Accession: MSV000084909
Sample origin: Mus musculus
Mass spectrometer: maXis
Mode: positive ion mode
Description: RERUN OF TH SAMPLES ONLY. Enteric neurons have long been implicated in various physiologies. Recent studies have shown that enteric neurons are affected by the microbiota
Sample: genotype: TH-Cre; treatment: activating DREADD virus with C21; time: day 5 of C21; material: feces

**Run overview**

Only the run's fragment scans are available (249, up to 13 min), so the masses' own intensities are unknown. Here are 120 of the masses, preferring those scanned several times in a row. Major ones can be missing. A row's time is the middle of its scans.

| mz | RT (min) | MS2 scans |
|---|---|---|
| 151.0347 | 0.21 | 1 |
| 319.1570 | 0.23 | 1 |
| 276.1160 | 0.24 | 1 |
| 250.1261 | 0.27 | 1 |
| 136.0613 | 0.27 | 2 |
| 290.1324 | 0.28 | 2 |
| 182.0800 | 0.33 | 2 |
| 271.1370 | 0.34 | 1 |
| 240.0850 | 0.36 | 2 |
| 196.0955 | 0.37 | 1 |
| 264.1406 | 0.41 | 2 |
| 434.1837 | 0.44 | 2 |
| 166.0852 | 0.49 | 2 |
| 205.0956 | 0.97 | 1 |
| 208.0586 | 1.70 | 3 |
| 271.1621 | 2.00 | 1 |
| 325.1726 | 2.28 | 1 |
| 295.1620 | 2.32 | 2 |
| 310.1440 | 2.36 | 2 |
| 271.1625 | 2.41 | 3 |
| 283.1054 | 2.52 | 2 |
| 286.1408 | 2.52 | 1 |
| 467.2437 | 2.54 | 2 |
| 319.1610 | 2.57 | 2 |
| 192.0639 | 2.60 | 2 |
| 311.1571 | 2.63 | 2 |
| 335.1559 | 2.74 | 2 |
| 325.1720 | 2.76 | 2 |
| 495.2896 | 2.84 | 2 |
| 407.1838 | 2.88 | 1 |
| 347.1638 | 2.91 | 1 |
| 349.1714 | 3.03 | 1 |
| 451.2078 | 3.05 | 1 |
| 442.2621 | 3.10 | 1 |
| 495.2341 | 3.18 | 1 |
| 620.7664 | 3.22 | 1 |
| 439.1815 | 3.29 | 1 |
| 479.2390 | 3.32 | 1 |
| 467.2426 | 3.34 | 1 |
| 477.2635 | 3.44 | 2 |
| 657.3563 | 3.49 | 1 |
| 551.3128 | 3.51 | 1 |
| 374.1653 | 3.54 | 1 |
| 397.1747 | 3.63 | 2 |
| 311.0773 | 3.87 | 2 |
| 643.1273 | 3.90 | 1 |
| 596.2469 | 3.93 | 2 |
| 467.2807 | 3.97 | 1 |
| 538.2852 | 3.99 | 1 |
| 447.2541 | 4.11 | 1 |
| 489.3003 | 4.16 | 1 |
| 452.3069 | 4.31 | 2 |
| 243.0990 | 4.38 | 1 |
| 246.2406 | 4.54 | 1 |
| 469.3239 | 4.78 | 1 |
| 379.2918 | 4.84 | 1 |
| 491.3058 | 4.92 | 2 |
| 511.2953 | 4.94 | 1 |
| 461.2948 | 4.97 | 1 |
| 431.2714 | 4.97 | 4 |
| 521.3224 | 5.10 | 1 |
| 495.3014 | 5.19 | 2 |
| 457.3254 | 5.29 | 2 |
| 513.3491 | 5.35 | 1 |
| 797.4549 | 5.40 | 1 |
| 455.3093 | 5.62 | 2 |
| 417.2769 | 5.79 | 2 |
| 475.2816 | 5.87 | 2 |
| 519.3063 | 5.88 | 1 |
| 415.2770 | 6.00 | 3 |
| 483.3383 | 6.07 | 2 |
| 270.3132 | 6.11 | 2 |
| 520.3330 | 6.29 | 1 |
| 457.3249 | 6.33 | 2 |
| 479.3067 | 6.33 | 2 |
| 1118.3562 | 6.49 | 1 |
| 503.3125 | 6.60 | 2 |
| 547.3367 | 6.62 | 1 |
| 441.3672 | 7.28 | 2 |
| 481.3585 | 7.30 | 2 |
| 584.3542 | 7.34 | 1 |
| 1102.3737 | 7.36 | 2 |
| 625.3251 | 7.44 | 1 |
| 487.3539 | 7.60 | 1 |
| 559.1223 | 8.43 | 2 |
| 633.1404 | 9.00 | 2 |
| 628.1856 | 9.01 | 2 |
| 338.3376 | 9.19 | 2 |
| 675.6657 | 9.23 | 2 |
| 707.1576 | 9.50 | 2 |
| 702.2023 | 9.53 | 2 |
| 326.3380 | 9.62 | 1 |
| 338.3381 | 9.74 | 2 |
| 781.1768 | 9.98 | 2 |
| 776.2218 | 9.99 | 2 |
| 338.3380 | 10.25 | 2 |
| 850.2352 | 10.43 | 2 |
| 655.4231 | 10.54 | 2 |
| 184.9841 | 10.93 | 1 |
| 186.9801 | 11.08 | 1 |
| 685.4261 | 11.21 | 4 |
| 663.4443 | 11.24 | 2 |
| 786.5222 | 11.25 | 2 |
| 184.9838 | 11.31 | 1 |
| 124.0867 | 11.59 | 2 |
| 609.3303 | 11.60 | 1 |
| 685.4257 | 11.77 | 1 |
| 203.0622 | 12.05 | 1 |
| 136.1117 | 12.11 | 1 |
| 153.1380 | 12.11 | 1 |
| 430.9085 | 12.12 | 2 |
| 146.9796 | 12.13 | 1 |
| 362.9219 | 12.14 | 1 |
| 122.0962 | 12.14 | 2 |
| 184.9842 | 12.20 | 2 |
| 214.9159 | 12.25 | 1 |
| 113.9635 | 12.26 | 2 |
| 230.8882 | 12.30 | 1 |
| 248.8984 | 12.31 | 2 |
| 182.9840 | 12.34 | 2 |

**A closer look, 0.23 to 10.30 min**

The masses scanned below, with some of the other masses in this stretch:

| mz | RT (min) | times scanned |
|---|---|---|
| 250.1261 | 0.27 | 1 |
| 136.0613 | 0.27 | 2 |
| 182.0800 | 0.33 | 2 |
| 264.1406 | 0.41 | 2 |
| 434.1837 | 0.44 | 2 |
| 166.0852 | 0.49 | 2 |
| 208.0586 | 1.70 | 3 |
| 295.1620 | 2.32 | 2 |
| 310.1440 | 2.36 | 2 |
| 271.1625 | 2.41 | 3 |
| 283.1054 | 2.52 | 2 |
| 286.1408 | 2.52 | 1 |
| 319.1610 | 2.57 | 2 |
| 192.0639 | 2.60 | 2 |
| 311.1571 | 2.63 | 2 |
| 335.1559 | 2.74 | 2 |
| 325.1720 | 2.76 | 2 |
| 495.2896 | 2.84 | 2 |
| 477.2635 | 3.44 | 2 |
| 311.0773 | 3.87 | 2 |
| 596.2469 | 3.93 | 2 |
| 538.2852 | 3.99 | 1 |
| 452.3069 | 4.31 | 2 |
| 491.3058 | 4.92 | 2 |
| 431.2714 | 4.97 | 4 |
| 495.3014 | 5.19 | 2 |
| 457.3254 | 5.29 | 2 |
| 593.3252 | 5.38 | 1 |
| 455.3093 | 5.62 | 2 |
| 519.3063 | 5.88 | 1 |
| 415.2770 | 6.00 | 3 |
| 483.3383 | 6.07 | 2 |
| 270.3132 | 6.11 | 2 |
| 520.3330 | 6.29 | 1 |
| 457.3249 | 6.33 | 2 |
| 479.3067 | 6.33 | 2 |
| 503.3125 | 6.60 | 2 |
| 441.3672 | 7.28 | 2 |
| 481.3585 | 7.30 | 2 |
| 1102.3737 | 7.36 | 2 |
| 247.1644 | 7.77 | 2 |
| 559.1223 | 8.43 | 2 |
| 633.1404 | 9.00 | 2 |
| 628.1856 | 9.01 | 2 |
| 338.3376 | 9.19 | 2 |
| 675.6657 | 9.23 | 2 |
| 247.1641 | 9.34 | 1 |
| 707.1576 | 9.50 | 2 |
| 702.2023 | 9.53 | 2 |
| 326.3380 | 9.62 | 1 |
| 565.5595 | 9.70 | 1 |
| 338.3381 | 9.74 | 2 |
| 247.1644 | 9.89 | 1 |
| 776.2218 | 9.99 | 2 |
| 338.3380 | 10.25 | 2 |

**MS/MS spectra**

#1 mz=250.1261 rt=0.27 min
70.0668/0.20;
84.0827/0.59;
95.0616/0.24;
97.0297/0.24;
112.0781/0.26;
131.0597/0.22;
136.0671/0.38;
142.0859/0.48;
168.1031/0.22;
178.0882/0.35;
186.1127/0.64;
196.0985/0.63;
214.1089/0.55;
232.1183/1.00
Ion C10H20NO6+, likely [M+H]+ of C10H19NO6; structure open.

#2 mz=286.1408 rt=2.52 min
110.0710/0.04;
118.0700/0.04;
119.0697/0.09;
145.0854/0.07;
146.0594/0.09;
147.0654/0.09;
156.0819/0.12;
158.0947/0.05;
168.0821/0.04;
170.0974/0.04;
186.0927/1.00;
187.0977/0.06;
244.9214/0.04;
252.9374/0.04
Best ion formula, uncertain: C17H20NO3+. A better scan would help confirm this.

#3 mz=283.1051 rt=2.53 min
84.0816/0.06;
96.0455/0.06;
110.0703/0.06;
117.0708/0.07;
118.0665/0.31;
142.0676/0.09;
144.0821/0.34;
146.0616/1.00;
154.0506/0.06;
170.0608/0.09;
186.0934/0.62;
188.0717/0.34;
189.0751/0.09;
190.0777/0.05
Composition C16H15N2O3+; not identified further. Much of the strong signal is not assigned to this ion.

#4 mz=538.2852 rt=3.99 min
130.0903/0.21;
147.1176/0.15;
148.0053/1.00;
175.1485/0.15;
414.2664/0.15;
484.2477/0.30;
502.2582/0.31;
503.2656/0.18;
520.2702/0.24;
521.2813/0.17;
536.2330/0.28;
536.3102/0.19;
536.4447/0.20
Best ion formula, uncertain: C26H45NNaO7S+. Likely class: Steroids and steroid derivatives.
Peak assignments:
m/z 520.2702 C26H43NNaO6S+ (loss of H2O)
m/z 175.1485 C13H19+
m/z 148.0053 C4H6NO3S+

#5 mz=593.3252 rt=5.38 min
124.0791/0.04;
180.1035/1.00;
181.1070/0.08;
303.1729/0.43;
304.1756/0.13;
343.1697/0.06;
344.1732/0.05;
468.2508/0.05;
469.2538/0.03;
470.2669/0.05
Composition C33H45N4O6+; not identified further.

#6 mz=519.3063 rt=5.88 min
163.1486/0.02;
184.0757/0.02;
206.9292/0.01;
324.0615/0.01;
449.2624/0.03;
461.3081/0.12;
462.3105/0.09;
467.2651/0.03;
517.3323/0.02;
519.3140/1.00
[M+Na]+ of C24H48O10; best candidate, uncertain: CCCCCCCCOCCOCCOCCOCCOCCOCCOCCOCC(=O)O.

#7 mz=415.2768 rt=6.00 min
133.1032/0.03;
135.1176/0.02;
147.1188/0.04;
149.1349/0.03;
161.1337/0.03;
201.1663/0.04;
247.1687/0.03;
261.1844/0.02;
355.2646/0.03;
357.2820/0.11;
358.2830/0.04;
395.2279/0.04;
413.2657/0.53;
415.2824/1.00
Composition C24H40NaO4+; not identified further.

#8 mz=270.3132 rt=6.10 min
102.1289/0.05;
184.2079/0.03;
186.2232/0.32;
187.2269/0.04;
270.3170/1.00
Composition C18H40N+; not identified further.

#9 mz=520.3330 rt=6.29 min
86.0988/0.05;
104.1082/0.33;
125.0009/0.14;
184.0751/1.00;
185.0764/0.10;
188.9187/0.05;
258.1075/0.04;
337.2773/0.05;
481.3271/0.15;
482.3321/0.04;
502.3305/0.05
Ion C26H51NO7P+, likely [M+H]+ of C26H50NO7P; structure open. Likely class: Glycerophospholipids.
Peak assignments:
m/z 502.3305 C26H49NO6P+ (loss of H2O)
m/z 481.3271 C24H50O7P+ (loss of C2HN)
m/z 258.1075 C8H21NO6P+
m/z 184.0751 C12H10NO+
m/z 125.0009 C2H6O4P+
m/z 104.1082 C5H14NO+

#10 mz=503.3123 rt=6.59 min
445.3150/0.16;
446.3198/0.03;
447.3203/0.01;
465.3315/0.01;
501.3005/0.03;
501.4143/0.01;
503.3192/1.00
Best ion formula, uncertain: C24H48NaO9+.
Possible structures for C24H48O9 [M+Na]+ (probability):
CCCCCCCCCCOCCOCCOCCOCCOCCOCCOCC(=O)O (0.43)
something else (0.57)

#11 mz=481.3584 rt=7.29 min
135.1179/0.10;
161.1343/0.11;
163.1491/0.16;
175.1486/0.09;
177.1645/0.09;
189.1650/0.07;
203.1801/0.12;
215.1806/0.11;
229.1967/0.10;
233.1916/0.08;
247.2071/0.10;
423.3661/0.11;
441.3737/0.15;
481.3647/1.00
Ion C30H50NaO3+, likely [M+Na]+ of C30H50O3; structure open.
Peak assignments:
m/z 481.3647 precursor
m/z 441.3737 C30H49O2+ (loss of HNaO)
m/z 247.2071 C17H27O+
m/z 233.1916 C16H25O+
m/z 229.1967 C17H25+
m/z 215.1806 C16H23+
m/z 203.1801 C15H23+
m/z 189.1650 C14H21+
m/z 177.1645 C13H21+
m/z 175.1486 C13H19+
m/z 163.1491 C12H19+
m/z 135.1179 C10H15+

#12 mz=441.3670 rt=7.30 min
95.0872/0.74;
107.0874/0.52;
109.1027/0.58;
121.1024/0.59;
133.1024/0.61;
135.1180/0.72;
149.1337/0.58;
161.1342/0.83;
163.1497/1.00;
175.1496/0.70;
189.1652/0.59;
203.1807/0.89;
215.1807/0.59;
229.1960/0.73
Appears at about the same time as scan 11, and the two masses fit one molecule, C30H50O3, as [M+Na]+ there and [M+H-H2O]+ here. Going by this scan only: Likely Soyaspongenol C, CC1(C)C=CC2(C)CCC3(C)C(=CCC4C5(C)CCC(O)C(C)(CO)C5CCC43C)C2C1 (C30H48O2, [M+H]+).

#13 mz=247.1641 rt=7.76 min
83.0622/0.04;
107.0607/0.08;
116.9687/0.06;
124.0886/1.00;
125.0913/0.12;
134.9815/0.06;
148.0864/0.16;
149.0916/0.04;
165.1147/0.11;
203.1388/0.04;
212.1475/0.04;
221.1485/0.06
Best ion formula, uncertain: C12H19N6+. Much of the strong signal is not assigned to this ion.

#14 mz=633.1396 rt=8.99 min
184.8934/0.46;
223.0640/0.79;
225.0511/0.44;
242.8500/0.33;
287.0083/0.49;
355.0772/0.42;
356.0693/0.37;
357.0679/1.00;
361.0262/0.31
Best ion formula, uncertain: C27H30NaO16+. A better scan would help confirm this.
Possible structures for C27H30O16 [M+Na]+ (probability):
RUTIN, CC1OC(OCC2OC(Oc3c(-c4ccc(O)c(O)c4)oc4cc(O)cc(O)c4c3=O)C(O)C(O)C2O)C(O)C(O)C1O (0.16)
something else (0.84)

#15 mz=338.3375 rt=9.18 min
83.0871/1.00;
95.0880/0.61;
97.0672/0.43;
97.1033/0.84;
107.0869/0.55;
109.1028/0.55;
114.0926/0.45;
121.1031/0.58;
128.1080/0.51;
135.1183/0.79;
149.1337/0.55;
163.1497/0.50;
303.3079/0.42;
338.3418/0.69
Best ion formula, uncertain: C22H44NO+.

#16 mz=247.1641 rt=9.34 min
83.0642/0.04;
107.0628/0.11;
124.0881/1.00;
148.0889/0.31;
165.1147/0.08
Best ion formula, uncertain: C12H19N6+.
Peak assignments:
m/z 124.0881 C6H10N3+

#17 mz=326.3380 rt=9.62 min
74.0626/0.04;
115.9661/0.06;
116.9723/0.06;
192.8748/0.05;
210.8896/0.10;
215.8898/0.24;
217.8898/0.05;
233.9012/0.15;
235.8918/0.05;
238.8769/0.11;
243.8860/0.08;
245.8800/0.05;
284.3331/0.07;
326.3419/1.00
Best ion formula, uncertain: C21H44NO+. A better scan would help confirm this.

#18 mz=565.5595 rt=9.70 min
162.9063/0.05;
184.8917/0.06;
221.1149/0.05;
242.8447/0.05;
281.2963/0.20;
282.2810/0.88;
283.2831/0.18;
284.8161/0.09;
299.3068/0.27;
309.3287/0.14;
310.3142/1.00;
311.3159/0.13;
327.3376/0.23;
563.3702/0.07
Composition C36H73N2O2+; not identified further. Likely class: Fatty Acyls.
Peak assignments:
m/z 327.3376 C20H43N2O+
m/z 299.3068 C18H39N2O+
m/z 282.2810 C18H36NO+
m/z 281.2963 C18H37N2+

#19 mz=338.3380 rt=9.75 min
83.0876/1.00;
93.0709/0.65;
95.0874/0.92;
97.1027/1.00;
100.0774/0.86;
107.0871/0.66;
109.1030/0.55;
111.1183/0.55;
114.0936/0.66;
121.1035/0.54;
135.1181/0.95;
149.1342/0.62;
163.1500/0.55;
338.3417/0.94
Composition C22H44NO+; not identified further. Much of the strong signal is not assigned to this ion.

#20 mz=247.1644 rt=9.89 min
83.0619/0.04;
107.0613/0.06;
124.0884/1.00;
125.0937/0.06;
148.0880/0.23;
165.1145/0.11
Best ion formula, uncertain: C12H19N6+.

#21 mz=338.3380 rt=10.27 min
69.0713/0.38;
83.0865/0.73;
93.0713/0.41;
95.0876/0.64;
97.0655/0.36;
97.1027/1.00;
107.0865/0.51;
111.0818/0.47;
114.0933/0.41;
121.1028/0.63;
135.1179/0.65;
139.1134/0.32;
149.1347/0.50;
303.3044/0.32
Composition C22H44NO+; not identified further. Likely class: Fatty Acyls.
Peak assignments:
m/z 303.3044 C22H39+ (loss of H2O + NH3)
m/z 135.1179 C10H15+
m/z 111.0818 C7H11O+
m/z 107.0865 C8H11+
m/z 97.0655 C6H9O+
m/z 93.0713 C7H9+
m/z 83.0865 C6H11+
m/z 69.0713 C5H9+

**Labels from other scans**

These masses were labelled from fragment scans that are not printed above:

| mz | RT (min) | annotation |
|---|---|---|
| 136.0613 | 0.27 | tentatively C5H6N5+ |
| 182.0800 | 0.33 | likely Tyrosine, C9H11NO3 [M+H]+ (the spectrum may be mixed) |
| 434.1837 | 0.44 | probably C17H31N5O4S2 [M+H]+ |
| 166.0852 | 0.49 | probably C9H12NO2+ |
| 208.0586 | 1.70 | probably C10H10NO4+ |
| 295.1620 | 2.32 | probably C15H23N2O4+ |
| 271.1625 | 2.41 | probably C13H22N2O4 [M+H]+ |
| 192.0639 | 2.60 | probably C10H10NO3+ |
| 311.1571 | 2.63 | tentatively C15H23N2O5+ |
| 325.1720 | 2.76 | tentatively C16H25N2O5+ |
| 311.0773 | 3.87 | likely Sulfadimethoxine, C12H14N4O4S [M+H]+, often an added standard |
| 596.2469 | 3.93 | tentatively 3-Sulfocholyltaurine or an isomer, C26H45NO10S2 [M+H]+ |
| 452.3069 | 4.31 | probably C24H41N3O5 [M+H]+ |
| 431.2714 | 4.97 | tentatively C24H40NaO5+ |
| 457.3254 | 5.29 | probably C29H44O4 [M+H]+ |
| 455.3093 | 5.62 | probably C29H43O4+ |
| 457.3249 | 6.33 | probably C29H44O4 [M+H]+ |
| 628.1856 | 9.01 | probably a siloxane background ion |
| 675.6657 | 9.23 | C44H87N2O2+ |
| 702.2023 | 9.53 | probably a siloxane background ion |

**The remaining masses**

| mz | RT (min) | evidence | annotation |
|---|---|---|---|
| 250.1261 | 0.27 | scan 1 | probably C10H19NO6 [M+H]+ |
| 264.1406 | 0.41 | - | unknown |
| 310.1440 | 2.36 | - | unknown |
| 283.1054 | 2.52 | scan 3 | probably C16H15N2O3+ (the spectrum may be mixed) |
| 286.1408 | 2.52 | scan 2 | tentatively C17H20NO3+ |
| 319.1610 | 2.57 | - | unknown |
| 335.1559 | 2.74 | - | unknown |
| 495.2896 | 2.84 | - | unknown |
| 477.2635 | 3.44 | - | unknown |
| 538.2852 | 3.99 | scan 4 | tentatively C26H45NNaO7S+ |
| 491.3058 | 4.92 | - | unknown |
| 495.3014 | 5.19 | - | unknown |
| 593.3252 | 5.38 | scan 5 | probably C33H45N4O6+ |
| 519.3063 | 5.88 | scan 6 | tentatively CCCCCCCCOCCOCCOCCOCCOCCOCCOCCOCC(=O)O, C24H48O10 [M+Na]+, usually a lab contaminant |
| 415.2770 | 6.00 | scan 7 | probably C24H40NaO4+ |
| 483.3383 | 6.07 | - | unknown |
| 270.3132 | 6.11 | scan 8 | probably C18H40N+ |
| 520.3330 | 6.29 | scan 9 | probably C26H50NO7P [M+H]+ |
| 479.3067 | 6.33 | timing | probably [M+Na]+ of the molecule that gives 457.3249 (C29H44O4) |
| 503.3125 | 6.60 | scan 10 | tentatively C24H48NaO9+ |
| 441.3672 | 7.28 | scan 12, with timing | likely Soyaspongenol C, C30H48O2 [M+H]+, though it may just be [M+H-H2O]+ of the molecule that gives 481.3585 (C30H50O3) |
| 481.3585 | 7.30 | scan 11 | probably C30H50O3 [M+Na]+ |
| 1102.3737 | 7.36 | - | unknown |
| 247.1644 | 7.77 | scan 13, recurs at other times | tentatively C12H19N6+ (the spectrum may be mixed) (perhaps background, or a peak's tail) |
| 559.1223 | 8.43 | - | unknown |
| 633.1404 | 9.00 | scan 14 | tentatively C27H30NaO16+ |
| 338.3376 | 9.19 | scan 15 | tentatively C22H44NO+ |
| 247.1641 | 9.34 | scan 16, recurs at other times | tentatively C12H19N6+ (perhaps background, or a peak's tail) |
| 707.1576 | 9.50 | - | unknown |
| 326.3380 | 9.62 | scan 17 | tentatively C21H44NO+ |
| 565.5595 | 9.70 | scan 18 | C36H73N2O2+ |
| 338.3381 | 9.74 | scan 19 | probably C22H44NO+ (the spectrum may be mixed) |
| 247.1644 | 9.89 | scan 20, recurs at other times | tentatively C12H19N6+ (perhaps background, or a peak's tail) |
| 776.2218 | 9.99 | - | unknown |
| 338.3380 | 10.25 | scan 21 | C22H44NO+ |

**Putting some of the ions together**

- At 6.33 min, 2 masses probably come from one molecule, C29H44O4: 457.3249 [M+H]+ and 479.3067 [M+Na]+.